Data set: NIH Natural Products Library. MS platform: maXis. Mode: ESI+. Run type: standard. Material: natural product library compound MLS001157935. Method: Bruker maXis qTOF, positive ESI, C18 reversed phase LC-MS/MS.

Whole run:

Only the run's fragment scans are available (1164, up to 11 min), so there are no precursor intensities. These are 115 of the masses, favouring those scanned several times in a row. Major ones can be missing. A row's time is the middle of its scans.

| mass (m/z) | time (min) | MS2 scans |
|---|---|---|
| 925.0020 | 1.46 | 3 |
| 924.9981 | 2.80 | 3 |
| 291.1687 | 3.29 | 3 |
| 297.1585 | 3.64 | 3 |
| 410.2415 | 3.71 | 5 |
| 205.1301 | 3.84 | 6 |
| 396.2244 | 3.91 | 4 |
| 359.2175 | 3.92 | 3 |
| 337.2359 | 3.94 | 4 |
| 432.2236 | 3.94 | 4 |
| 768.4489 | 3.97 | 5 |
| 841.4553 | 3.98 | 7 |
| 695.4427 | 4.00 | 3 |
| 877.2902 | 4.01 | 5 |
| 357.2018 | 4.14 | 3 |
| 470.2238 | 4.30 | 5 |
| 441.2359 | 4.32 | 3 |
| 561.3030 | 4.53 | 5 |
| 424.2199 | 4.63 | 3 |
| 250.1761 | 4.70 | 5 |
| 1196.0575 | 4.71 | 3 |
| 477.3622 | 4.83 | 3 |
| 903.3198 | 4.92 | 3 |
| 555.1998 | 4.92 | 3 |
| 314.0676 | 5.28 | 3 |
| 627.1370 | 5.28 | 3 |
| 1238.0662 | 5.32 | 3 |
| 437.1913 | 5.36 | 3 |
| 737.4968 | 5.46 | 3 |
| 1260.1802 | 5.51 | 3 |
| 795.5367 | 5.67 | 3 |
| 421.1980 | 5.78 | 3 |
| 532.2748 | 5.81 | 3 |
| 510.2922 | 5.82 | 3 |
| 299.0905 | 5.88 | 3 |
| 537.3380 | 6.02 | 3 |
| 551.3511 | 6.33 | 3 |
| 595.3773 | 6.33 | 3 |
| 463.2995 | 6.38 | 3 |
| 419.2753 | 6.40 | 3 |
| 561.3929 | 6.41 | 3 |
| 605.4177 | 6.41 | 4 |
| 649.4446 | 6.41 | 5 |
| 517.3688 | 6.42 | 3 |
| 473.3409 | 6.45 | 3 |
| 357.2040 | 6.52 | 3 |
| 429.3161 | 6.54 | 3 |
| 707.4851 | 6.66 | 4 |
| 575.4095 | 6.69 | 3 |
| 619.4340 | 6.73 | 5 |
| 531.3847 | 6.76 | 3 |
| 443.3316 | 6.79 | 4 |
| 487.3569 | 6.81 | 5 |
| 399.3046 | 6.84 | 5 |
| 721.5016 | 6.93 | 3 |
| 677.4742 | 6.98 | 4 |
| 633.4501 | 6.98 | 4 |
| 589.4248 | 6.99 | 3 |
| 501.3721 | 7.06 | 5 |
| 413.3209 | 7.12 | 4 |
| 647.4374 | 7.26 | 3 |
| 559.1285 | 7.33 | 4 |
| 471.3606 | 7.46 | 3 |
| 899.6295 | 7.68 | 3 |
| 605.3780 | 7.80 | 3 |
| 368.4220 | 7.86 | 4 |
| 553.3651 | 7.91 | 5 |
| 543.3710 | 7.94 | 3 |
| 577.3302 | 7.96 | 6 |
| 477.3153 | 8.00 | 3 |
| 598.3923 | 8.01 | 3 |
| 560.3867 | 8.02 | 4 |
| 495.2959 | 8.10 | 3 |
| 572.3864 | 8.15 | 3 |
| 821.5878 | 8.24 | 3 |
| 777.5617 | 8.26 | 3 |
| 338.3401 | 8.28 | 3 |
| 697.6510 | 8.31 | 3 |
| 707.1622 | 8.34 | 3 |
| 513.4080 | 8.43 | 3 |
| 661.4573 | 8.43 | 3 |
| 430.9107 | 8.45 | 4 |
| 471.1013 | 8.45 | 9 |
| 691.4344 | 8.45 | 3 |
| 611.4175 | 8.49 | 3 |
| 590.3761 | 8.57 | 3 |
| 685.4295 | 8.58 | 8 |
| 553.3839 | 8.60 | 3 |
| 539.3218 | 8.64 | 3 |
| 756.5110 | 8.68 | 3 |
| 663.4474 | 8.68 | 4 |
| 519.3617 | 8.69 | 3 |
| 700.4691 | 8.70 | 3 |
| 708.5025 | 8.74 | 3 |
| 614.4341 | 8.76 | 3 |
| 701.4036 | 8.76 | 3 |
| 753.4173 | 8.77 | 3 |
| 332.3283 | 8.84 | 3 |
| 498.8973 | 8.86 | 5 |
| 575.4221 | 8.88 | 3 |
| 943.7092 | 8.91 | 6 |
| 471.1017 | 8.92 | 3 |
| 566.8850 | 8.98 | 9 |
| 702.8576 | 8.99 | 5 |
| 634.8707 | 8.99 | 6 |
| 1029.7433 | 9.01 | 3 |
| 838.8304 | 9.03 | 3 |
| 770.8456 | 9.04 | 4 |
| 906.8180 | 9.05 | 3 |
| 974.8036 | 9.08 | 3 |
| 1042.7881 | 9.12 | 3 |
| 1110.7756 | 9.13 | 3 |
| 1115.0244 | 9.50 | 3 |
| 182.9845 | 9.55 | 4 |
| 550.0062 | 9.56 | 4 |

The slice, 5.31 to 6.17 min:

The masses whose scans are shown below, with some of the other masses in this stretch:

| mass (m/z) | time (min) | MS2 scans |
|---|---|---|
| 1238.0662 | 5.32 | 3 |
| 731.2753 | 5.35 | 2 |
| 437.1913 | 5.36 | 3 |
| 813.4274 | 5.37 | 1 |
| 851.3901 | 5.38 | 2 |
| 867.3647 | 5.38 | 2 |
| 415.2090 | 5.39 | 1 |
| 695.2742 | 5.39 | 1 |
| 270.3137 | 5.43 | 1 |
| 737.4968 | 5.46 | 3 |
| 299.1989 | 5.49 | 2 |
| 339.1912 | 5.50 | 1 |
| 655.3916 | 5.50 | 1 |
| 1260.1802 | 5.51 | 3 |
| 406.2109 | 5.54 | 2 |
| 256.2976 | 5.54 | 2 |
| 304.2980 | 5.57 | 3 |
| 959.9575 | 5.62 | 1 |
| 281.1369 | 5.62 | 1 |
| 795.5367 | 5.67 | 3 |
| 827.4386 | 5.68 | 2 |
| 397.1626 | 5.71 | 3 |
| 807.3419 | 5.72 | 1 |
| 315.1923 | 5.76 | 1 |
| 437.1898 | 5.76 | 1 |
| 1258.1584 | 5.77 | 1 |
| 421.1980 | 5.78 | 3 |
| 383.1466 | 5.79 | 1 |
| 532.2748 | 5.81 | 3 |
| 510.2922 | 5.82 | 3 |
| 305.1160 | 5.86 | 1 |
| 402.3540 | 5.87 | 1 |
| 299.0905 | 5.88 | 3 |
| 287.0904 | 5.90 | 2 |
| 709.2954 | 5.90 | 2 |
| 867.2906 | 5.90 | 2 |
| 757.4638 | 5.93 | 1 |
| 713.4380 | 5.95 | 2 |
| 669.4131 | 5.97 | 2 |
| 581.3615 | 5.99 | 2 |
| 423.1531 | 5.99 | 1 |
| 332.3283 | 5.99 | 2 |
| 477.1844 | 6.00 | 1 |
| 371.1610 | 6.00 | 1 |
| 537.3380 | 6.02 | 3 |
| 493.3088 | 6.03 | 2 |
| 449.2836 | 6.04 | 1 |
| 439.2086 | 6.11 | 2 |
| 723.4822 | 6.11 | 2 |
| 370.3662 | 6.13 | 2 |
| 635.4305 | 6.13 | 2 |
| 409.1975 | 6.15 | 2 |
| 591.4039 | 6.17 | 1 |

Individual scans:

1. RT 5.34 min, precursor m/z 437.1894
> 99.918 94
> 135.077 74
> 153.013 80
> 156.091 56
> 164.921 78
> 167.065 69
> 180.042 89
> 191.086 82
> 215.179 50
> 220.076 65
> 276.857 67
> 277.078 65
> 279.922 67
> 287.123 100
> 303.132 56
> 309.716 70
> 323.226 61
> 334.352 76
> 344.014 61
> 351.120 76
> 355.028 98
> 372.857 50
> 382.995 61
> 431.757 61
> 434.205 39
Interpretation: Ion formula probably C24H30NaO6+. This scan alone may not settle the call. Some main peaks are unassigned, so the spectrum may be mixed.

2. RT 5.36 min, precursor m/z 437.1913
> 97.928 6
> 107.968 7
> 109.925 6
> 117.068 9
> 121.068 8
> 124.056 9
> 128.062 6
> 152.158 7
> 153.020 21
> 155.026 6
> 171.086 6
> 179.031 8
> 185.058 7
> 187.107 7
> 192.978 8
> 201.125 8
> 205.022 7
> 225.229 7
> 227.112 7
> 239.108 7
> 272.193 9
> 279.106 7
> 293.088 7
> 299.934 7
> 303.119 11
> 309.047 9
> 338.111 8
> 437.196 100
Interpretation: Ion formula probably C24H30NaO6+. This scan alone may not settle the call.

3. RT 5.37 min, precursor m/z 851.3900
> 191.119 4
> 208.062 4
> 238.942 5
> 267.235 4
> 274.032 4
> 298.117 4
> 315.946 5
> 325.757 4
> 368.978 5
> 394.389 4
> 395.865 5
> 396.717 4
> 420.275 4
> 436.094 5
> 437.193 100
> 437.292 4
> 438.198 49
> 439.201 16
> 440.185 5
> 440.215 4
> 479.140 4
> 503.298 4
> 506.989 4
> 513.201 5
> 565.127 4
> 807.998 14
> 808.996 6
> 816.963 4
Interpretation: Ion formula probably C48H60NaO12+. This scan alone may not settle the call.
Peak formulas, by exact mass:
  267.235: C17H31O2+
  479.140: C26H23O9+

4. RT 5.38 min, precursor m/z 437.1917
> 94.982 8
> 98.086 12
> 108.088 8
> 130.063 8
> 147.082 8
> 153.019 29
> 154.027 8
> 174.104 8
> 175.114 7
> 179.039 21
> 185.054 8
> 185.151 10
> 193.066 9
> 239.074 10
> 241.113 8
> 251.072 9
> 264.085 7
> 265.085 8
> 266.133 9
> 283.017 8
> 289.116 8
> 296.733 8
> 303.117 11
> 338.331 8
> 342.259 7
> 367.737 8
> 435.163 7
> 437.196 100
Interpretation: Ion formula probably C24H30NaO6+. This scan alone may not settle the call.

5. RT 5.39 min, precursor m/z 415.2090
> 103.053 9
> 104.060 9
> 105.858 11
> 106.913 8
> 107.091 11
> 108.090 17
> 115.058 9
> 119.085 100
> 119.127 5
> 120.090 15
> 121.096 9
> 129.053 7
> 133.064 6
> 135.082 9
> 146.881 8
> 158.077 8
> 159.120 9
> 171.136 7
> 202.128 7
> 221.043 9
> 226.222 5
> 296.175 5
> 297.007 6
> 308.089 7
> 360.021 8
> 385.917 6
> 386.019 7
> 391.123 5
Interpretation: Ion formula probably C24H31O6+.
Peak formulas, by exact mass:
  103.053: C8H7+
  119.085: C9H11+
  133.064: C9H9O+
  135.082: C9H11O+
  221.043: C11H9O5+

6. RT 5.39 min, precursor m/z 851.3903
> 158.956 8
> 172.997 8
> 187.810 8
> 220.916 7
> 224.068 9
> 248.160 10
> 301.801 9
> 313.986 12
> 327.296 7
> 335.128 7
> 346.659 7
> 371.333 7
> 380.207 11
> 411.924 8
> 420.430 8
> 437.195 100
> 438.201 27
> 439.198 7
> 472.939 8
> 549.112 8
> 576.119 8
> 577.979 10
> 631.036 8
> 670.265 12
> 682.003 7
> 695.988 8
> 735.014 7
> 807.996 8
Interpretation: Ion formula probably C48H60NaO12+. This scan alone may not settle the call.
Peak formulas, by exact mass:
  549.112: C30H22NaO9+

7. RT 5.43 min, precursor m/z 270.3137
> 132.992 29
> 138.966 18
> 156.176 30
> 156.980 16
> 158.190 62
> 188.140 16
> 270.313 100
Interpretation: Ion formula probably C18H40N+. Likely class: Organonitrogen compounds.
Peak formulas, by exact mass:
  156.176: C10H22N+
  158.190: C10H24N+
  270.313: precursor

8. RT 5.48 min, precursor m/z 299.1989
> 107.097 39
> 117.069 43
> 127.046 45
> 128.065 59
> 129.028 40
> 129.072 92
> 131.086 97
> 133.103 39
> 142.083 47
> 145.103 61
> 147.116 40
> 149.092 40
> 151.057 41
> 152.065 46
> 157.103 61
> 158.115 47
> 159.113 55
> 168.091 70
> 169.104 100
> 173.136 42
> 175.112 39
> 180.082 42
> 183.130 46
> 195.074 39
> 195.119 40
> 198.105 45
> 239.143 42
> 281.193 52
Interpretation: Likely formula C20H26O2 ([M+H]+, ion C20H27O2+). Some main peaks are unassigned, so the spectrum may be mixed.

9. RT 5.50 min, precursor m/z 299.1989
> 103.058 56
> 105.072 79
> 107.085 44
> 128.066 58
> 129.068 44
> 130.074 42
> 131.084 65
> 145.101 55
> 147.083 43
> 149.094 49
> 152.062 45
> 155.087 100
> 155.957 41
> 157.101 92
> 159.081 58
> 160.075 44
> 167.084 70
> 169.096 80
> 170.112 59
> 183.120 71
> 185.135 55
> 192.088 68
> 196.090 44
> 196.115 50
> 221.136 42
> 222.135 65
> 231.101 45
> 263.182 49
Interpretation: Ion formula probably C20H27O2+. Some main peaks are unassigned, so the spectrum may be mixed.

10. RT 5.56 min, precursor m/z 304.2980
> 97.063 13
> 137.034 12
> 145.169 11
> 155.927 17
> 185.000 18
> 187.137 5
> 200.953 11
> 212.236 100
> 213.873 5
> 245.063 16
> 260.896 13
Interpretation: Tentatively Benzododecinium, CCCCCCCCCCCC[N+](C)(C)Cc1ccccc1 or a related isomer (C21H38N, [M]+).

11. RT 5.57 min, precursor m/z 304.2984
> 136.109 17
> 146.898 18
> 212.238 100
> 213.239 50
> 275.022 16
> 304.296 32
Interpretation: Composition C21H38N+; not identified further.

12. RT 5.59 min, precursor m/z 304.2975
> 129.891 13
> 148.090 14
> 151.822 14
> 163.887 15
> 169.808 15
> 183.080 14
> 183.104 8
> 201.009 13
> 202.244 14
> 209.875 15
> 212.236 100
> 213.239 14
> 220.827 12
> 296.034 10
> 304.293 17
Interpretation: Tentatively Benzododecinium, CCCCCCCCCCCC[N+](C)(C)Cc1ccccc1 or a related isomer (C21H38N, [M]+). Some main peaks are unassigned, so the spectrum may be mixed.

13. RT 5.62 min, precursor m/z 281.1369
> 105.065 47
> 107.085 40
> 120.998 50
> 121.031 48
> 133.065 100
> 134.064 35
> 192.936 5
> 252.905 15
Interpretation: Ion formula probably C15H21O5+.
Peak formulas, by exact mass:
  107.085: C8H11+
  121.031: C7H5O2+
  133.065: C9H9O+

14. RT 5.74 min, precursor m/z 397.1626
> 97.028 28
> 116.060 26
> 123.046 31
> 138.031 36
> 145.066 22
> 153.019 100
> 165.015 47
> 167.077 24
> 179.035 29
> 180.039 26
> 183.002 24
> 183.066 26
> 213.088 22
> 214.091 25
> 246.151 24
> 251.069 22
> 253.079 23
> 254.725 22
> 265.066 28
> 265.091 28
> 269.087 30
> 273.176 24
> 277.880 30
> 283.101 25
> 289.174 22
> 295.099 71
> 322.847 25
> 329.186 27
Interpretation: Tentative formulas, best first: C15H29N2O8S+, score 0.10. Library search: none.

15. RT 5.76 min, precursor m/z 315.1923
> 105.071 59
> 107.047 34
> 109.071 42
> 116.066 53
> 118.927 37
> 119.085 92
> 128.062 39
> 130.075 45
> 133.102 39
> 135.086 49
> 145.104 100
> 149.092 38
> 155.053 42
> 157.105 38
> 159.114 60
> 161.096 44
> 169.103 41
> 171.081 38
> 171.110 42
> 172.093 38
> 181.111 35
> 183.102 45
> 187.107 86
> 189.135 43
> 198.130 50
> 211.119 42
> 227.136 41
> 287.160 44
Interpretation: Ion formula probably C20H27O3+. The call may need more than this one scan. Some main peaks are unassigned, so the spectrum may be mixed.

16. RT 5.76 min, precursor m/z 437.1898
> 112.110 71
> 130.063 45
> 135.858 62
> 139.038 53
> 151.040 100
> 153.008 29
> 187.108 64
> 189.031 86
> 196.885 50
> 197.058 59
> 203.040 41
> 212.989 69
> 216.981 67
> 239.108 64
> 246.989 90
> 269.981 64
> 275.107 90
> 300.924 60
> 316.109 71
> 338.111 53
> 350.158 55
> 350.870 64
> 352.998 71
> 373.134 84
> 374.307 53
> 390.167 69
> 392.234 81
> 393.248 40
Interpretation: Ion formula probably C24H30NaO6+. This ion alone may not settle the call. Some main peaks are unassigned, so the spectrum may be mixed.

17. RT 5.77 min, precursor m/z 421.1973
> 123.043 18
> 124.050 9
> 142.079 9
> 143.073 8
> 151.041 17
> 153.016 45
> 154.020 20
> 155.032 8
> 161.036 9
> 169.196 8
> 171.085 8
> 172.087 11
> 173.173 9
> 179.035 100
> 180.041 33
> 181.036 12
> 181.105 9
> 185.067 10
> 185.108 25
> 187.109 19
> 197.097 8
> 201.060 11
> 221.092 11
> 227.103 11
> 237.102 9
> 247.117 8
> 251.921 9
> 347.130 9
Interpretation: Fragments with one fitting formula: 169.196 C12H25+. No confident formula. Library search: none.

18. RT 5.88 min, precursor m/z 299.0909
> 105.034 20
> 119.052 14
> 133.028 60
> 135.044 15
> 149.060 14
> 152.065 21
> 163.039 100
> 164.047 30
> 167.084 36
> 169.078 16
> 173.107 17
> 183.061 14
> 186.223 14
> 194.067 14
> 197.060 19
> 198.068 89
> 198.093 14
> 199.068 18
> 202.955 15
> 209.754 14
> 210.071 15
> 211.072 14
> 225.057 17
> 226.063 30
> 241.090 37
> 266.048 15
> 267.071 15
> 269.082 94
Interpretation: Ion formula probably C17H15O5+.
Peak formulas, by exact mass:
  105.034: C7H5O+
  133.028: C8H5O2+
  135.044: C8H7O2+
  149.060: C9H9O2+
  163.039: C9H7O3+
  197.060: C13H9O2+
  225.057: C14H9O3+ (C3H6O2 lost)
  269.082: C16H13O4+ (CH2O lost)
Structure candidates for C17H14O5 [M+H]+, most likely first:
  methyl [(1-methyl-6-oxo-6H-benzo[c]chromen-3-yl)oxy]acetate, COC(=O)COc1cc(C)c2c(c1)oc(=O)c1ccccc12 0.15
  methyl 2-(4-methyl-6-oxobenzo[c]chromen-3-yl)oxyacetate, COC(=O)COc1ccc2c(oc(=O)c3ccccc32)c1C 0.05
  methyl 4-(4-methoxycarbonylbenzoyl)benzoate, COC(=O)c1ccc(C(=O)c2ccc(C(=O)OC)cc2)cc1 0.04
  none of these 0.76

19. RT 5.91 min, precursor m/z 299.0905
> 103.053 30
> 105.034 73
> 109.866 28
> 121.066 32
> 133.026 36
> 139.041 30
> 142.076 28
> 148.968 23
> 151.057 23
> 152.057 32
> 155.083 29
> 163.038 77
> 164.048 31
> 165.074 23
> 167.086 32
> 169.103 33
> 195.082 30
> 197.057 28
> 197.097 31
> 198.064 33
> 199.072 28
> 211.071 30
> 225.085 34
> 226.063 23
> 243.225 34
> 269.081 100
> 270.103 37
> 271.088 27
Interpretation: Ion formula probably C17H15O5+. This scan alone may not settle the call.

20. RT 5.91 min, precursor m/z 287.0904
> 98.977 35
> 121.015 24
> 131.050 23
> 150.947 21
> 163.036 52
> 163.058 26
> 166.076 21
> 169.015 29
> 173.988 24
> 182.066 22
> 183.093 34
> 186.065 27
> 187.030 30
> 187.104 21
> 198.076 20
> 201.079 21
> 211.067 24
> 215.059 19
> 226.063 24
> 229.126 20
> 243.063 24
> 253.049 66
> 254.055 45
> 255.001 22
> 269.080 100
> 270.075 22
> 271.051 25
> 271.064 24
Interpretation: Ion formula probably C16H15O5+. Some main peaks are unassigned, so the spectrum may be mixed.

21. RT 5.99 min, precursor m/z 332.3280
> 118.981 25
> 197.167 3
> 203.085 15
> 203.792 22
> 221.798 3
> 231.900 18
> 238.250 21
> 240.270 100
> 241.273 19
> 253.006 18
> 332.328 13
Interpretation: Tentatively Benzyl-dimethyl-tetradecylammonium, CCCCCCCCCCCCCC[N+](C)(C)Cc1ccccc1 or a related isomer (C23H42N, [M]+). Some main peaks are unassigned, so the spectrum may be mixed.

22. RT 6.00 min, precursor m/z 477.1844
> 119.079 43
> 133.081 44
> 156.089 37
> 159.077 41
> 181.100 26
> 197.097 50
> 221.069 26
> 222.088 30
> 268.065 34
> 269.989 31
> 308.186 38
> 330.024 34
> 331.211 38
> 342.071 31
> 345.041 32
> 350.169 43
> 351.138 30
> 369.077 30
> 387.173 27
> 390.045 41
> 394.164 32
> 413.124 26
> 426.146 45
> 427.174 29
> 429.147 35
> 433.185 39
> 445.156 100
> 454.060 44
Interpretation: Losses from the precursor: CH4O to 445.156. No confident formula. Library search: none.

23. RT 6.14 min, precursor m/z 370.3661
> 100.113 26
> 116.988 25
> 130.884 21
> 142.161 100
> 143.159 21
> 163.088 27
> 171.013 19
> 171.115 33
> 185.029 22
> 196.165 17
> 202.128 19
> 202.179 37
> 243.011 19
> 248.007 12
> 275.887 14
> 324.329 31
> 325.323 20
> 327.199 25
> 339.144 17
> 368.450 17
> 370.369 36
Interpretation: Ion formula probably C23H48NO2+. This scan alone may not settle the call. Some main peaks are unassigned, so the spectrum may be mixed.

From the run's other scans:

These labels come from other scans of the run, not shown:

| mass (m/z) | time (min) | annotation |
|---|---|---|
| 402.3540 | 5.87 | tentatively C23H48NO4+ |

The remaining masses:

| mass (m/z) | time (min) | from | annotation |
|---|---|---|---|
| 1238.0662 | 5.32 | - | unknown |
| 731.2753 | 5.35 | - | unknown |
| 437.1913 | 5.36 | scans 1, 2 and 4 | tentatively C24H30NaO6+ (the spectrum may be mixed) |
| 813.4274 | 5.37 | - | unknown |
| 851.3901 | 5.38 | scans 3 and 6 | tentatively C48H60NaO12+ |
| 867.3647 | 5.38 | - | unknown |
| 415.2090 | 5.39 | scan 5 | tentatively C24H31O6+ |
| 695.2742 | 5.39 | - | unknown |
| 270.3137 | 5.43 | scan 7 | tentatively C18H40N+ |
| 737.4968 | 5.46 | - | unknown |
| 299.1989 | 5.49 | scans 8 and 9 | probably C20H26O2 [M+H]+ (the spectrum may be mixed) |
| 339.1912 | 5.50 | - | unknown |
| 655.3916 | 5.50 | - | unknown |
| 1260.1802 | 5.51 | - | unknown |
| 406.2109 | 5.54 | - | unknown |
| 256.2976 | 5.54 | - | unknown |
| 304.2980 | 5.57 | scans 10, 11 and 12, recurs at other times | tentatively Benzododecinium or an isomer, C21H38N [M]+, usually a lab contaminant (perhaps background, or a peak's tail) |
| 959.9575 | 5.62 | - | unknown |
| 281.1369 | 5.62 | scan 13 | tentatively C15H21O5+ |
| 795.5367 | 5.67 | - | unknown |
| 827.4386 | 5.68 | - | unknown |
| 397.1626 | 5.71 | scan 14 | unknown |
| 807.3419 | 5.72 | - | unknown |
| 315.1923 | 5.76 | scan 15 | tentatively C20H27O3+ (the spectrum may be mixed) |
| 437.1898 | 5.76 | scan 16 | tentatively C24H30NaO6+ (the spectrum may be mixed) |
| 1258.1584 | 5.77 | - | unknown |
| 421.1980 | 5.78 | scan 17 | unknown |
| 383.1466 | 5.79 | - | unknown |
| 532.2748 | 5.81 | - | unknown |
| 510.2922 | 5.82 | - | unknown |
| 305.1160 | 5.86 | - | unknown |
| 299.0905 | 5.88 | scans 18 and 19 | tentatively C17H15O5+ |
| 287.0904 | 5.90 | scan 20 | tentatively C16H15O5+ (the spectrum may be mixed) |
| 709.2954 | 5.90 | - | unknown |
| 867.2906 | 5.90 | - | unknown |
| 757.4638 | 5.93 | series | probably an ethoxylated polymer, one of a series with steps of C2H4O |
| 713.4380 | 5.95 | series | probably an ethoxylated polymer, one of a series with steps of C2H4O |
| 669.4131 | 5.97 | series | probably an ethoxylated polymer, one of a series with steps of C2H4O |
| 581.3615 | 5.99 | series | probably an ethoxylated polymer, one of a series with steps of C2H4O |
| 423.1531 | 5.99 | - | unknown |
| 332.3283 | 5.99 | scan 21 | tentatively Benzyl-dimethyl-tetradecylammonium or an isomer, C23H42N [M]+ (the spectrum may be mixed), usually a lab contaminant |
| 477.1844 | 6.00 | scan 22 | unknown |
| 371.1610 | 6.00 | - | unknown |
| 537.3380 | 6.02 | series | probably an ethoxylated polymer, one of a series with steps of C2H4O |
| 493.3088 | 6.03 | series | probably an ethoxylated polymer, one of a series with steps of C2H4O |
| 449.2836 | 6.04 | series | probably an ethoxylated polymer, one of a series with steps of C2H4O |
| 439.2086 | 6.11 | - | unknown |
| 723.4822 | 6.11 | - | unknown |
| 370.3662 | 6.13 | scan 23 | tentatively C23H48NO2+ (the spectrum may be mixed) |
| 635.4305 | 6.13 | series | probably an ethoxylated polymer, one of a series with steps of C2H4O |
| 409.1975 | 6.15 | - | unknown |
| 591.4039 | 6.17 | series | probably an ethoxylated polymer, one of a series with steps of C2H4O |